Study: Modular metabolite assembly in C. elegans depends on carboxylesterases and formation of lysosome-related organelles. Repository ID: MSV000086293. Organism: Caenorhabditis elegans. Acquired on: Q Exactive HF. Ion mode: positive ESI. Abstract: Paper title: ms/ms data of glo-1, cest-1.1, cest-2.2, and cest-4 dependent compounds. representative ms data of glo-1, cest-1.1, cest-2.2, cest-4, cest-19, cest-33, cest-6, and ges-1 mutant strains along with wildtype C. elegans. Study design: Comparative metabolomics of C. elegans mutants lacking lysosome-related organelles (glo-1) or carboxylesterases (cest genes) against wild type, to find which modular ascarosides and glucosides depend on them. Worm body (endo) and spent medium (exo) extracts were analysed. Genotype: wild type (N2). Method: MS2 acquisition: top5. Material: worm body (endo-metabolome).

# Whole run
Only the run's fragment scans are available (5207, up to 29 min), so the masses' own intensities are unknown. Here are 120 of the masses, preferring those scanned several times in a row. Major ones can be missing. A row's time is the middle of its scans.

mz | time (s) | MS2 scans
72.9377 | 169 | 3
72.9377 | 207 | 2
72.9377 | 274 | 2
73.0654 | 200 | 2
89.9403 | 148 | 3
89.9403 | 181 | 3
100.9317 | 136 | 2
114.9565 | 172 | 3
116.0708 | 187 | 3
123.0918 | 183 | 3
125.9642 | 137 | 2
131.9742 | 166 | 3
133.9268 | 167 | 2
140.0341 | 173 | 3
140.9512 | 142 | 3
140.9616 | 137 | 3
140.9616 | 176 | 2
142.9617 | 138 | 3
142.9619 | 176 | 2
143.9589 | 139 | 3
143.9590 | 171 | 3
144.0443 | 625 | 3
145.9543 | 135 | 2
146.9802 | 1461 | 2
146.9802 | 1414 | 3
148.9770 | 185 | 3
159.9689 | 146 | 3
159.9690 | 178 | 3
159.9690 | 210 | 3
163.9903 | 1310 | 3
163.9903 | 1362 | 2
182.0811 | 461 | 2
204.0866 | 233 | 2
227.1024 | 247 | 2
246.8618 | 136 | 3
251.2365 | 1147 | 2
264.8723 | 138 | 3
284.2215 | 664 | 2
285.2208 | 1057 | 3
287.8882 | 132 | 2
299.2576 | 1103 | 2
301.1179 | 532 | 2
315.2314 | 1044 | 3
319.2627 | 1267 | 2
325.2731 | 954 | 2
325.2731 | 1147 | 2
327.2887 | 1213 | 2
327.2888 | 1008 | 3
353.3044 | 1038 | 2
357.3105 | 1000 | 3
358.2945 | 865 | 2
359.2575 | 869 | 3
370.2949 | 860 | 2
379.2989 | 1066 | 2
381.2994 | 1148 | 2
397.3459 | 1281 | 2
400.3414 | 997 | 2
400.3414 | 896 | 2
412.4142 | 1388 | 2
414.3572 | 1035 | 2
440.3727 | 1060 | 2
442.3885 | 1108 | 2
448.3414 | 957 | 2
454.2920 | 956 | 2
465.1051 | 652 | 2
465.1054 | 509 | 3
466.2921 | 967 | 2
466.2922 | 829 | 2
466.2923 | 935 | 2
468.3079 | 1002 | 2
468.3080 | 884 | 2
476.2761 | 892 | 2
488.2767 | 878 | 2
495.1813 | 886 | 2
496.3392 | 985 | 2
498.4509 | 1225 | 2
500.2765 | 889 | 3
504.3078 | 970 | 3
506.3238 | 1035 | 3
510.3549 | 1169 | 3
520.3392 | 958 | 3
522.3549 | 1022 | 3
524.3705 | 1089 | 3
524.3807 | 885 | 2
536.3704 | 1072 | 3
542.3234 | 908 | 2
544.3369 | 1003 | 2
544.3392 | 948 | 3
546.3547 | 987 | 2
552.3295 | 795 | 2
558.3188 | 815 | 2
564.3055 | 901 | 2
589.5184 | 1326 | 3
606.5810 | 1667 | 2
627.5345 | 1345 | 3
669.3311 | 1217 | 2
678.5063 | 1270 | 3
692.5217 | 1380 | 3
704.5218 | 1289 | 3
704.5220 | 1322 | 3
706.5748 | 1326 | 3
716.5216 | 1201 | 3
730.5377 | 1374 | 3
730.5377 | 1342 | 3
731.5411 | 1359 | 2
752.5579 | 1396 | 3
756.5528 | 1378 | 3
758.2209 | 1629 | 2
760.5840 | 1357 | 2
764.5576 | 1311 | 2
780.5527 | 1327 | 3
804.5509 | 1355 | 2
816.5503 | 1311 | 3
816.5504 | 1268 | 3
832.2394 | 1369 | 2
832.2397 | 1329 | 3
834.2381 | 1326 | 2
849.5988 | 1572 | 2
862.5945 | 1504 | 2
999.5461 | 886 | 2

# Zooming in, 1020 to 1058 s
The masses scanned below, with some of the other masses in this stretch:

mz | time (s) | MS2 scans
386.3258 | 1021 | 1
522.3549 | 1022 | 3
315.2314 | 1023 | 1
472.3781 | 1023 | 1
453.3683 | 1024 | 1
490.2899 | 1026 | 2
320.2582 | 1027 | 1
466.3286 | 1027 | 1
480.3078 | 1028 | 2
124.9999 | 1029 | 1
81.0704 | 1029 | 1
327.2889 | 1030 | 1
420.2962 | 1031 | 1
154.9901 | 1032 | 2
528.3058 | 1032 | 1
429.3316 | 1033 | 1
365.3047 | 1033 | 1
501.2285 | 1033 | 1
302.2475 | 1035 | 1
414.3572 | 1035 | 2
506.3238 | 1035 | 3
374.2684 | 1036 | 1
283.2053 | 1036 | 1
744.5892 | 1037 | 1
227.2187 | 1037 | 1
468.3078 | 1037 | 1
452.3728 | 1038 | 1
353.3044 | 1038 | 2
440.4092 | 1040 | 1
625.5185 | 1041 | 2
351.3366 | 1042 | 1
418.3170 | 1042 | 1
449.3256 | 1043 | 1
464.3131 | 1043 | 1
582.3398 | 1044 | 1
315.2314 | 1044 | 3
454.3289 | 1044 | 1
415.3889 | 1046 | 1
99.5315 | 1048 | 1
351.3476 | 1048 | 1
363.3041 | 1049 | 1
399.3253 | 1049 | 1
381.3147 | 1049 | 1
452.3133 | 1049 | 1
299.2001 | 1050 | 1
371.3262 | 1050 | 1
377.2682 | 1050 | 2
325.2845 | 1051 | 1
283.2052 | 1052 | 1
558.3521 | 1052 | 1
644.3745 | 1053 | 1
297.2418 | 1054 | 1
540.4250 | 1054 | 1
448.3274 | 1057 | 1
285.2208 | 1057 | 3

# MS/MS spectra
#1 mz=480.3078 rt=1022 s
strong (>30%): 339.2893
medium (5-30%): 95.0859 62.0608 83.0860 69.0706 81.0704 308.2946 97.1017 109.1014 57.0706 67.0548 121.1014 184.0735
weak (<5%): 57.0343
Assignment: Ion formula C23H47NO7P+; adduct and structure open.

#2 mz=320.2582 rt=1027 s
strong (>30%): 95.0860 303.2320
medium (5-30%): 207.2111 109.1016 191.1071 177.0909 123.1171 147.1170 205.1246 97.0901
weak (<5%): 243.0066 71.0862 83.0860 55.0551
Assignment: Ion formula C20H34NO2+; adduct and structure open. Estimated probability 0.98.
Annotated peaks:
303.2320 C20H31O2+ (loss of NH3)
207.2111 C15H27+ (loss of C5H7NO2)
191.1071 C12H15O2+ (loss of C8H19N)
177.0909 C11H13O2+ (loss of C9H21N)
147.1170 C11H15+ (loss of C9H19NO2)
123.1171 C9H15+ (loss of C11H19NO2)
109.1016 C8H13+
95.0860 C7H11+
83.0860 C6H11+
71.0862 C5H11+
55.0551 C4H7+

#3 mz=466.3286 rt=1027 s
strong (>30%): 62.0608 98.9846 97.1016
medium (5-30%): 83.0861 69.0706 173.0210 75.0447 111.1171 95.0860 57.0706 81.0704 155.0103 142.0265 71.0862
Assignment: C23H49NO6P+; most likely C23H48NO6P as [M+H]+. No structure assigned. Estimated probability 0.98. Class: Glycerophospholipids.
Annotated peaks:
173.0210 C3H10O6P+
155.0103 C3H8O5P+
142.0265 C2H9NO4P+
111.1171 C8H15+
98.9846 H4O4P+
97.1016 C7H13+
95.0860 C7H11+
83.0861 C6H11+
81.0704 C6H9+
75.0447 C3H7O2+
71.0862 C5H11+
69.0706 C5H9+
62.0608 C2H8NO+
57.0706 C4H9+

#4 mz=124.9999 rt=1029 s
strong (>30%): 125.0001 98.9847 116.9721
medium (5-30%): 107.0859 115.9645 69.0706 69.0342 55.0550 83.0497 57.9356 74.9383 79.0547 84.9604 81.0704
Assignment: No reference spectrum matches. No confident formula.

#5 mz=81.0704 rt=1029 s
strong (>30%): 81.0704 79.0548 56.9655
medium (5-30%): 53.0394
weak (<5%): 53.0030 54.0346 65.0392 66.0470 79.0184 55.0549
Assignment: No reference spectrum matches. No confident formula. Losses from the precursor: C2H4 to 53.0394. Fragments with one fitting formula: 79.0548 C6H7+.

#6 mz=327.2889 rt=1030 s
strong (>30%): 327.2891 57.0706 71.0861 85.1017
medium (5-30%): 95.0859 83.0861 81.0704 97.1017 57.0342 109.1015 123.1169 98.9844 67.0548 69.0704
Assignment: Ion formula C20H39O3+; adduct and structure open. Estimated probability 1.00. Class: Glycerolipids.
Annotated peaks:
327.2891 C20H39O3+ precursor
123.1169 C9H15+
109.1015 C8H13+
97.1017 C7H13+
95.0859 C7H11+
85.1017 C6H13+
83.0861 C6H11+
81.0704 C6H9+
71.0861 C5H11+
69.0704 C5H9+
67.0548 C5H7+
57.0706 C4H9+
57.0342 C3H5O+

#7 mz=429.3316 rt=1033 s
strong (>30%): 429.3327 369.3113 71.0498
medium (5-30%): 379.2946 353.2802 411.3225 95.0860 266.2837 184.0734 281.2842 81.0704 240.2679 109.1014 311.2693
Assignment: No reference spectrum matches. No confident formula. Losses from the precursor: H2O to 411.3225, C2H4O2 to 369.3113. Fragments with one fitting formula: 109.1014 C8H13+, 95.0860 C7H11+, 81.0704 C6H9+, 71.0498 C4H7O+.

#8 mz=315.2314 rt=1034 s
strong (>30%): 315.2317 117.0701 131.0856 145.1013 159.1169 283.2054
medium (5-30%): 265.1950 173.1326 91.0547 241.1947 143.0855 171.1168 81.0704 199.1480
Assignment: Ion formula C21H31O2+; adduct and structure open. Estimated probability 1.00.
Annotated peaks:
315.2317 C21H31O2+ precursor
265.1950 C20H25+
199.1480 C15H19+ (loss of C6H12O2)
173.1326 C13H17+ (loss of C8H14O2)
171.1168 C13H15+ (loss of C8H16O2)
159.1169 C12H15+ (loss of C9H16O2)
145.1013 C11H13+ (loss of C10H18O2)
143.0855 C11H11+ (loss of C10H20O2)
131.0856 C10H11+ (loss of C11H20O2)
117.0701 C9H9+ (loss of C12H22O2)
91.0547 C7H7+
81.0704 C6H9+

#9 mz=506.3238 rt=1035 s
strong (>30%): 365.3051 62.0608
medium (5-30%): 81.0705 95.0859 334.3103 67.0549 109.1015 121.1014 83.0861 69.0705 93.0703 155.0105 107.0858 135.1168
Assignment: Level 3: LPE 20:2 | C25H48NO7P | [M+H]+.
Annotated peaks:
365.3051 C23H41O3+ (loss of C2H8NO4P)
155.0105 C3H8O5P+
135.1168 C10H15+
121.1014 C9H13+
109.1015 C8H13+
107.0858 C8H11+
95.0859 C7H11+
93.0703 C7H9+
83.0861 C6H11+
81.0705 C6H9+
69.0705 C5H9+
67.0549 C5H7+
62.0608 C2H8NO+

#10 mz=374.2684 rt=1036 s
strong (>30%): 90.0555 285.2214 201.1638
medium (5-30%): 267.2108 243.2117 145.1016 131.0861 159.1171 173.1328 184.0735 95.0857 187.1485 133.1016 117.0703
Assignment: A weak lead: FA 20:5 amide of alanine, C23H35NO3, [M+H]+. Estimated probability 0.52.
Annotated peaks:
285.2214 C20H29O+ (loss of C3H7NO2)
267.2108 C20H27+ (loss of C3H9NO3)
243.2117 C18H27+ (loss of C5H9NO3)
201.1638 C15H21+ (loss of C8H15NO3)
187.1485 C14H19+ (loss of C9H17NO3)
173.1328 C13H17+
159.1171 C12H15+
145.1016 C11H13+
133.1016 C10H13+
131.0861 C10H11+
117.0703 C9H9+
95.0857 C7H11+
90.0555 C3H8NO2+

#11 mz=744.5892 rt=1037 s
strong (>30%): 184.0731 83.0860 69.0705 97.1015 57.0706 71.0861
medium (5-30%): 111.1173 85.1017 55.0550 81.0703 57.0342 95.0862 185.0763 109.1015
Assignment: Lipid: PC O-34:2 (C42H82NO7P, [M+H]+).
Annotated peaks:
184.0731 C5H15NO4P+
111.1173 C8H15+
109.1015 C8H13+
97.1015 C7H13+
95.0862 C7H11+
85.1017 C6H13+
83.0860 C6H11+
81.0703 C6H9+
71.0861 C5H11+
69.0705 C5H9+
57.0706 C4H9+
57.0342 C3H5O+
55.0550 C4H7+

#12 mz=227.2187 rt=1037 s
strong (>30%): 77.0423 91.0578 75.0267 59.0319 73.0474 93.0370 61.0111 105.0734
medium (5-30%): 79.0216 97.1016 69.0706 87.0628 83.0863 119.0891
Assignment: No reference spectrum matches. No confident formula.

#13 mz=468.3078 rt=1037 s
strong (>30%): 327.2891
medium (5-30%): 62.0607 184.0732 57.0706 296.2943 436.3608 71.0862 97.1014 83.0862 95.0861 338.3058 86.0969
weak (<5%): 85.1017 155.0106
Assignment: Ion formula C22H47NO7P+; adduct and structure open.

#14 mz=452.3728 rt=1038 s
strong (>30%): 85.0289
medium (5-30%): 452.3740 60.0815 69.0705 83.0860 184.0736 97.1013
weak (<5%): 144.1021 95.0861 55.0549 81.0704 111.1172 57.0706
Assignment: Ion formula C27H50NO4+; adduct and structure open. Estimated probability 1.00. Class: Fatty Acyls.
Annotated peaks:
452.3740 C27H50NO4+ precursor
97.1013 C7H13+
85.0289 C4H5O2+
83.0860 C6H11+
69.0705 C5H9+
60.0815 C3H10N+

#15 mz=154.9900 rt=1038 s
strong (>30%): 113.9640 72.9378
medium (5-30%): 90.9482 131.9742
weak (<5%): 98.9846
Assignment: Reads as inorganic or metal-containing ion. Estimated probability 0.80.

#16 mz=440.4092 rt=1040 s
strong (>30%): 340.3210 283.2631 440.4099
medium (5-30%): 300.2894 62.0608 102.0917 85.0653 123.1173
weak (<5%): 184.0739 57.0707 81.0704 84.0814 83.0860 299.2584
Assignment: C27H54NO3+; most likely C27H53NO3 as [M+H]+. No structure assigned. Estimated probability 0.98. Class: Fatty Acyls.
Annotated peaks:
440.4099 C27H54NO3+ precursor
340.3210 C21H42NO2+ (loss of C6H12O)
123.1173 C9H15+
102.0917 C5H12NO+
85.0653 C5H9O+
62.0608 C2H8NO+
Chance of each structure for C27H53NO3 [M+H]+:
CCCCCCCCCCCCCCCC(=O)OCCN1C(C)(C)CC(O)CC1(C)C (in silico) 0.20
none of these 0.80

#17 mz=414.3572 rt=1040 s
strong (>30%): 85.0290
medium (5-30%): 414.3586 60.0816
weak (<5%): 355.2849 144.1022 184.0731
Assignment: [M+H]+ of CAR 17:0, C24H47NO4 (rule-based lipid annotation).
Annotated peaks:
414.3586 C24H48NO4+ precursor
355.2849 C21H39O4+ (loss of C3H9N)
85.0290 C4H5O2+
60.0816 C3H10N+

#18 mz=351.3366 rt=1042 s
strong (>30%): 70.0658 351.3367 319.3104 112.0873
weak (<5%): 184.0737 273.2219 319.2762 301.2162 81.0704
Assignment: C22H43N2O+; most likely C22H42N2O as [M+H]+. No structure assigned. Estimated probability 0.70.
Annotated peaks:
351.3367 C22H43N2O+ precursor
70.0658 C4H8N+

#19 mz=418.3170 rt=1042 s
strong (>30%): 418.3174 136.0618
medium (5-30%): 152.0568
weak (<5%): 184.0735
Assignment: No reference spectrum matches. Candidate ion formulas, none certain: C23H40N5O2+, score 0.12. Fragments with one fitting formula: 136.0618 C5H6N5+.

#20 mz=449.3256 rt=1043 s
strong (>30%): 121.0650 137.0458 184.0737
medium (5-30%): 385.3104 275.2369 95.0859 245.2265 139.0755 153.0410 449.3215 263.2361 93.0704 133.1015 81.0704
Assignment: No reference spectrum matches. No confident formula. Losses from the precursor: CH2O2 + H2O to 385.3104. Fragments with one fitting formula: 137.0458 C5H5N4O+, 133.1015 C10H13+, 121.0650 C8H9O+, 95.0859 C7H11+, 93.0704 C7H9+, 81.0704 C6H9+.

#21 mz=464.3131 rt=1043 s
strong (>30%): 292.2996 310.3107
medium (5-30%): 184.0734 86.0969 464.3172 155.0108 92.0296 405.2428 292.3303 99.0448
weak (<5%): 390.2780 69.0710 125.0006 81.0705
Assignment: Ion formula C23H47NO6P+; adduct and structure open.

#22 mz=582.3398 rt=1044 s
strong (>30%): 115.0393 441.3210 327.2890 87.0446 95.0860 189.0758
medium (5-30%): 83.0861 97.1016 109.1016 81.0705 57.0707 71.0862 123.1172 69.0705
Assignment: Ion formula probably C27H53NO10P+. Estimated probability 0.56. Class: Glycerophospholipids.
Annotated peaks:
441.3210 C25H45O6+ (loss of C2H8NO4P)
189.0758 C8H13O5+
123.1172 C9H15+
115.0393 C5H7O3+
109.1016 C8H13+
97.1016 C7H13+
95.0860 C7H11+
87.0446 C4H7O2+
83.0861 C6H11+
81.0705 C6H9+
71.0862 C5H11+
69.0705 C5H9+
57.0707 C4H9+

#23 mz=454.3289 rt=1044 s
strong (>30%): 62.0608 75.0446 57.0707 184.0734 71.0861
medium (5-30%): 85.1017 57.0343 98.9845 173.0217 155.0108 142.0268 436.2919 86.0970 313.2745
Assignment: A weak lead: LPE O-17:0, C22H48NO6P, [M+H]+. Estimated probability 0.62.
Annotated peaks:
313.2745 C19H37O3+
184.0734 C5H15NO4P+
173.0217 C3H10O6P+
155.0108 C3H8O5P+
142.0268 C2H9NO4P+
98.9845 H4O4P+
86.0970 C5H12N+
85.1017 C6H13+
75.0446 C3H7O2+
71.0861 C5H11+
62.0608 C2H8NO+
57.0707 C4H9+
57.0343 C3H5O+

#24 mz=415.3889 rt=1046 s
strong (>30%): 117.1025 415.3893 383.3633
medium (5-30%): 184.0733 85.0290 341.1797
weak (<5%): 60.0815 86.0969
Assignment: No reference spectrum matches. Candidate ion formulas, none certain: C24H51N2O3+, score 0.80. The first would be C24H50N2O3 as [M+H]+. Assuming C24H51N2O3+: assigned product ions: 383.3633 C23H47N2O2+, 117.1025 C5H13N2O+, 85.0290 C4H5O2+. Losses from the precursor: CH4O to 383.3633.

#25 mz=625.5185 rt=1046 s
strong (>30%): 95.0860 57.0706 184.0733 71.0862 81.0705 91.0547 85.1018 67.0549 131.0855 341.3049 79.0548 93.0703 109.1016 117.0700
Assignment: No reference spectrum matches. Candidate ion formulas, none certain: C41H69O4+, score 0.89. The first would be C41H68O4 as [M+H]+. Assuming C41H69O4+: fragment formulas: 131.0855 C10H11+, 117.0700 C9H9+, 109.1016 C8H13+, 95.0860 C7H11+, 93.0703 C7H9+, 91.0547 C7H7+, 85.1018 C6H13+, 81.0705 C6H9+, 79.0548 C6H7+, 71.0862 C5H11+, 67.0549 C5H7+, 57.0706 C4H9+.

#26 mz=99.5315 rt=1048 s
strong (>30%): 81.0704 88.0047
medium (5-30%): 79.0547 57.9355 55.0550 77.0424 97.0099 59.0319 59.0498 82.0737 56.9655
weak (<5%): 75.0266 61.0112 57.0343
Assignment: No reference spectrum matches. No confident formula.

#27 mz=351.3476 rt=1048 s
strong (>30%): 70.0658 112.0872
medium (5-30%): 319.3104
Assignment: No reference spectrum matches. Candidate ion formulas, none certain: C21H43N4+, score 0.20. Fragments with one fitting formula: 112.0872 C5H10N3+, 70.0658 C4H8N+.

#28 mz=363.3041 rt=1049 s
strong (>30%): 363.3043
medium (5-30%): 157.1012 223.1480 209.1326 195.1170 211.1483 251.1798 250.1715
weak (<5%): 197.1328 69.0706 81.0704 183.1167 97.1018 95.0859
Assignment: Ion formula C27H39+; adduct and structure open. Estimated probability 0.91.
Annotated peaks:
363.3043 C27H39+ precursor
251.1798 C19H23+ (loss of C8H16)
250.1715 C19H22+•
223.1480 C17H19+ (loss of C10H20)
211.1483 C16H19+ (loss of C11H20)
209.1326 C16H17+ (loss of C11H22)
197.1328 C15H17+ (loss of C12H22)
195.1170 C15H15+ (loss of C12H24)
183.1167 C14H15+ (loss of C13H24)
157.1012 C12H13+
97.1018 C7H13+
95.0859 C7H11+
81.0704 C6H9+
69.0706 C5H9+

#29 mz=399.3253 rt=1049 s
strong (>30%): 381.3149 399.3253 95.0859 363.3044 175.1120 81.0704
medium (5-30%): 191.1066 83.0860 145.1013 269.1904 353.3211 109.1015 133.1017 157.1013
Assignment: Ion formula C27H43O2+; adduct and structure open. Estimated probability 1.00. Class: Steroids and steroid derivatives.
Annotated peaks:
399.3253 C27H43O2+ precursor
353.3211 C26H41+ (loss of CH2O2)
269.1904 C19H25O+ (loss of C8H18O)
191.1066 C12H15O2+
175.1120 C12H15O+
157.1013 C12H13+
145.1013 C11H13+
133.1017 C10H13+
109.1015 C8H13+
95.0859 C7H11+
83.0860 C6H11+
81.0704 C6H9+
Chance of each structure for C27H42O2 [M+H]+:
CC(C)CCCC(C)C1CCC2C3=C(CCC21C)C1(C)CCC(O)CC1=CC3=O 0.11
none of these 0.89

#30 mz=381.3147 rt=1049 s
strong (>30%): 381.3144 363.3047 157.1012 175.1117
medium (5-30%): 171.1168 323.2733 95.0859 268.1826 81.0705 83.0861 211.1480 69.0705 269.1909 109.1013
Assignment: Ion formula C27H41O+; adduct and structure open. Estimated probability 0.98. Class: Steroids and steroid derivatives.
Annotated peaks:
381.3144 C27H41O+ precursor
363.3047 C27H39+ (loss of H2O)
269.1909 C19H25O+ (loss of C8H16)
268.1826 C19H24O+•
211.1480 C16H19+ (loss of C11H22O)
175.1117 C12H15O+
171.1168 C13H15+
157.1012 C12H13+
109.1013 C8H13+
95.0859 C7H11+
83.0861 C6H11+
81.0705 C6H9+
69.0705 C5H9+

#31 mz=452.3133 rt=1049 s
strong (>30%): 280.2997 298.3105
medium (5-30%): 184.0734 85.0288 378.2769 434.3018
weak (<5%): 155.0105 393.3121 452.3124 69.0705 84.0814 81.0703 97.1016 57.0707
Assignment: Ion formula C22H47NO6P+; adduct and structure open.

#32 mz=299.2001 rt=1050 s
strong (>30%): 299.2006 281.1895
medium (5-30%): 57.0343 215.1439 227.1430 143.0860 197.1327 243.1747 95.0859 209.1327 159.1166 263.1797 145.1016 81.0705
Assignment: Ion formula C20H27O2+; adduct and structure open. Estimated probability 1.00.
Annotated peaks:
299.2006 C20H27O2+ precursor
263.1797 C20H23+ (loss of 2 H2O)
243.1747 C17H23O+ (loss of C3H4O)
227.1430 C16H19O+ (loss of C4H8O)
215.1439 C15H19O+ (loss of C5H8O)
209.1327 C16H17+ (loss of C4H10O2)
197.1327 C15H17+ (loss of C5H10O2)
159.1166 C12H15+ (loss of C8H12O2)
145.1016 C11H13+ (loss of C9H14O2)
143.0860 C11H11+ (loss of C9H16O2)
95.0859 C7H11+
81.0705 C6H9+
57.0343 C3H5O+

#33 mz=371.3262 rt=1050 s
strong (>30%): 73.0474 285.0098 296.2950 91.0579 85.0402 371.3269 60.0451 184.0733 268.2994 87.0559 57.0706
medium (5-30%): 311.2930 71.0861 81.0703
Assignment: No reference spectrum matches. No confident formula. Losses from the precursor: C2H5NO2 to 296.2950. Fragments with one fitting formula: 87.0559 C3H7N2O+, 85.0402 C3H5N2O+, 81.0703 C6H9+, 71.0861 C5H11+, 60.0451 C2H6NO+, 57.0706 C4H9+.

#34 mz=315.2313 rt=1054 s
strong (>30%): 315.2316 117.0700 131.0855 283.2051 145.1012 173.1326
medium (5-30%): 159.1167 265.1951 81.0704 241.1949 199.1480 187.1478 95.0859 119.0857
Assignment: A weak lead: FA 20:5;O methyl ester, C21H32O3, [M+H-H2O]+. Estimated probability 0.84.
Annotated peaks:
315.2316 C21H31O2+ precursor
265.1951 C20H25+
241.1949 C18H25+ (loss of C3H6O2)
199.1480 C15H19+ (loss of C6H12O2)
187.1478 C14H19+ (loss of C7H12O2)
173.1326 C13H17+ (loss of C8H14O2)
159.1167 C12H15+ (loss of C9H16O2)
145.1012 C11H13+ (loss of C10H18O2)
131.0855 C10H11+ (loss of C11H20O2)
119.0857 C9H11+ (loss of C12H20O2)
117.0700 C9H9+ (loss of C12H22O2)
95.0859 C7H11+
81.0704 C6H9+

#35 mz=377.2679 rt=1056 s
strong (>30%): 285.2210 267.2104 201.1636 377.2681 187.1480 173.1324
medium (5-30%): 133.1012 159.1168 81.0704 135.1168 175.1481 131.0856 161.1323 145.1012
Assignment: Ion formula C23H37O4+; adduct and structure open. Estimated probability 1.00.
Annotated peaks:
377.2681 C23H37O4+ precursor
201.1636 C15H21+ (loss of C8H16O4)
187.1480 C14H19+ (loss of C9H18O4)
175.1481 C13H19+
173.1324 C13H17+
161.1323 C12H17+
159.1168 C12H15+
145.1012 C11H13+
135.1168 C10H15+
133.1012 C10H13+
131.0856 C10H11+
81.0704 C6H9+

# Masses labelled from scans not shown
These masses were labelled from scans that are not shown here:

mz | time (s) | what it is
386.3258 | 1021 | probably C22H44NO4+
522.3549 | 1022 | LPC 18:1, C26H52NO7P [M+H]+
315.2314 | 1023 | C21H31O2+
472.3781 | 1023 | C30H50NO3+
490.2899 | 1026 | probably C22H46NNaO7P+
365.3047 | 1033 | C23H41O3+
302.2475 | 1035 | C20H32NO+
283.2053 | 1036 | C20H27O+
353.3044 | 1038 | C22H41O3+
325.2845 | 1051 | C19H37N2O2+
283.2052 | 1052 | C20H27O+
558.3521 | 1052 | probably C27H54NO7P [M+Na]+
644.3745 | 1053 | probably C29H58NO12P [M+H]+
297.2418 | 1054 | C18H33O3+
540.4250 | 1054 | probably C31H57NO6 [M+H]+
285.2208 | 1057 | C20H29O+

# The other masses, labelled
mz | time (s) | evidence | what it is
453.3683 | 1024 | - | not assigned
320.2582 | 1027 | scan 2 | C20H34NO2+
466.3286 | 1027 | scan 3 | probably C23H48NO6P [M+H]+
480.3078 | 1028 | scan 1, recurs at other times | probably C23H47NO7P+ (perhaps background, or a peak's tail)
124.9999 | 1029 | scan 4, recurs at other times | not assigned (perhaps background, or a peak's tail)
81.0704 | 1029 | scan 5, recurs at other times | not assigned (perhaps background, or a peak's tail)
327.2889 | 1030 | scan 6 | C20H39O3+
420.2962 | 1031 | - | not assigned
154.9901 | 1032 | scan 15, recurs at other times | probably an inorganic or metal-containing ion (perhaps background, or a peak's tail)
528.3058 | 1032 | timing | probably [M+Na]+ of the molecule that gives 506.3238 (LPE 20:2)
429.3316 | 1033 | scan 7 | not assigned
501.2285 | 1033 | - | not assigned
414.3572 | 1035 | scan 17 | CAR 17:0, C24H47NO4 [M+H]+
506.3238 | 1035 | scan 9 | LPE 20:2, C25H48NO7P [M+H]+
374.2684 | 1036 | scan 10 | tentatively FA 20:5 amide of alanine, C23H35NO3 [M+H]+
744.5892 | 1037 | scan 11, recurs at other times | PC O-34:2, C42H82NO7P [M+H]+ (perhaps background, or a peak's tail)
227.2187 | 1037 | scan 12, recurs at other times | not assigned (perhaps background, or a peak's tail)
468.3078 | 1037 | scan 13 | probably C22H47NO7P+
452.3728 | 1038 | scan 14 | C27H50NO4+
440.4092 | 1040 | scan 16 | probably C27H53NO3 [M+H]+
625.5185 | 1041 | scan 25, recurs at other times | not assigned (perhaps background, or a peak's tail)
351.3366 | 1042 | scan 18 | probably C22H42N2O [M+H]+
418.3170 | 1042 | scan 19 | not assigned
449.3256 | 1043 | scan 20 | not assigned
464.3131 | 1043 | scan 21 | probably C23H47NO6P+
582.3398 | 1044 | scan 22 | tentatively C27H53NO10P+
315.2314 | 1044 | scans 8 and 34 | tentatively FA 20:5;O methyl ester, C21H32O3 [M+H-H2O]+
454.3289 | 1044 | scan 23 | tentatively LPE O-17:0, C22H48NO6P [M+H]+
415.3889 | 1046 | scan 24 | not assigned
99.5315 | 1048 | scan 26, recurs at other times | not assigned (perhaps background, or a peak's tail)
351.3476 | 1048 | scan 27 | not assigned
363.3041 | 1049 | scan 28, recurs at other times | C27H39+ (perhaps background, or a peak's tail)
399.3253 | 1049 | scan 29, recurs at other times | C27H43O2+ (perhaps background, or a peak's tail)
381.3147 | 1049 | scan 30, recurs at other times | C27H41O+ (perhaps background, or a peak's tail)
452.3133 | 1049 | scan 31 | probably C22H47NO6P+
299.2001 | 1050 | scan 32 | C20H27O2+
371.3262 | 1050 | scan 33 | not assigned
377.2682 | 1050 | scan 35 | C23H37O4+
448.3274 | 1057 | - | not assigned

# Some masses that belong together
- At 1035 s, 2 masses probably come from one molecule, LPE 20:2 (C25H48NO7P): 506.3238 [M+H]+ and 528.3058 [M+Na]+.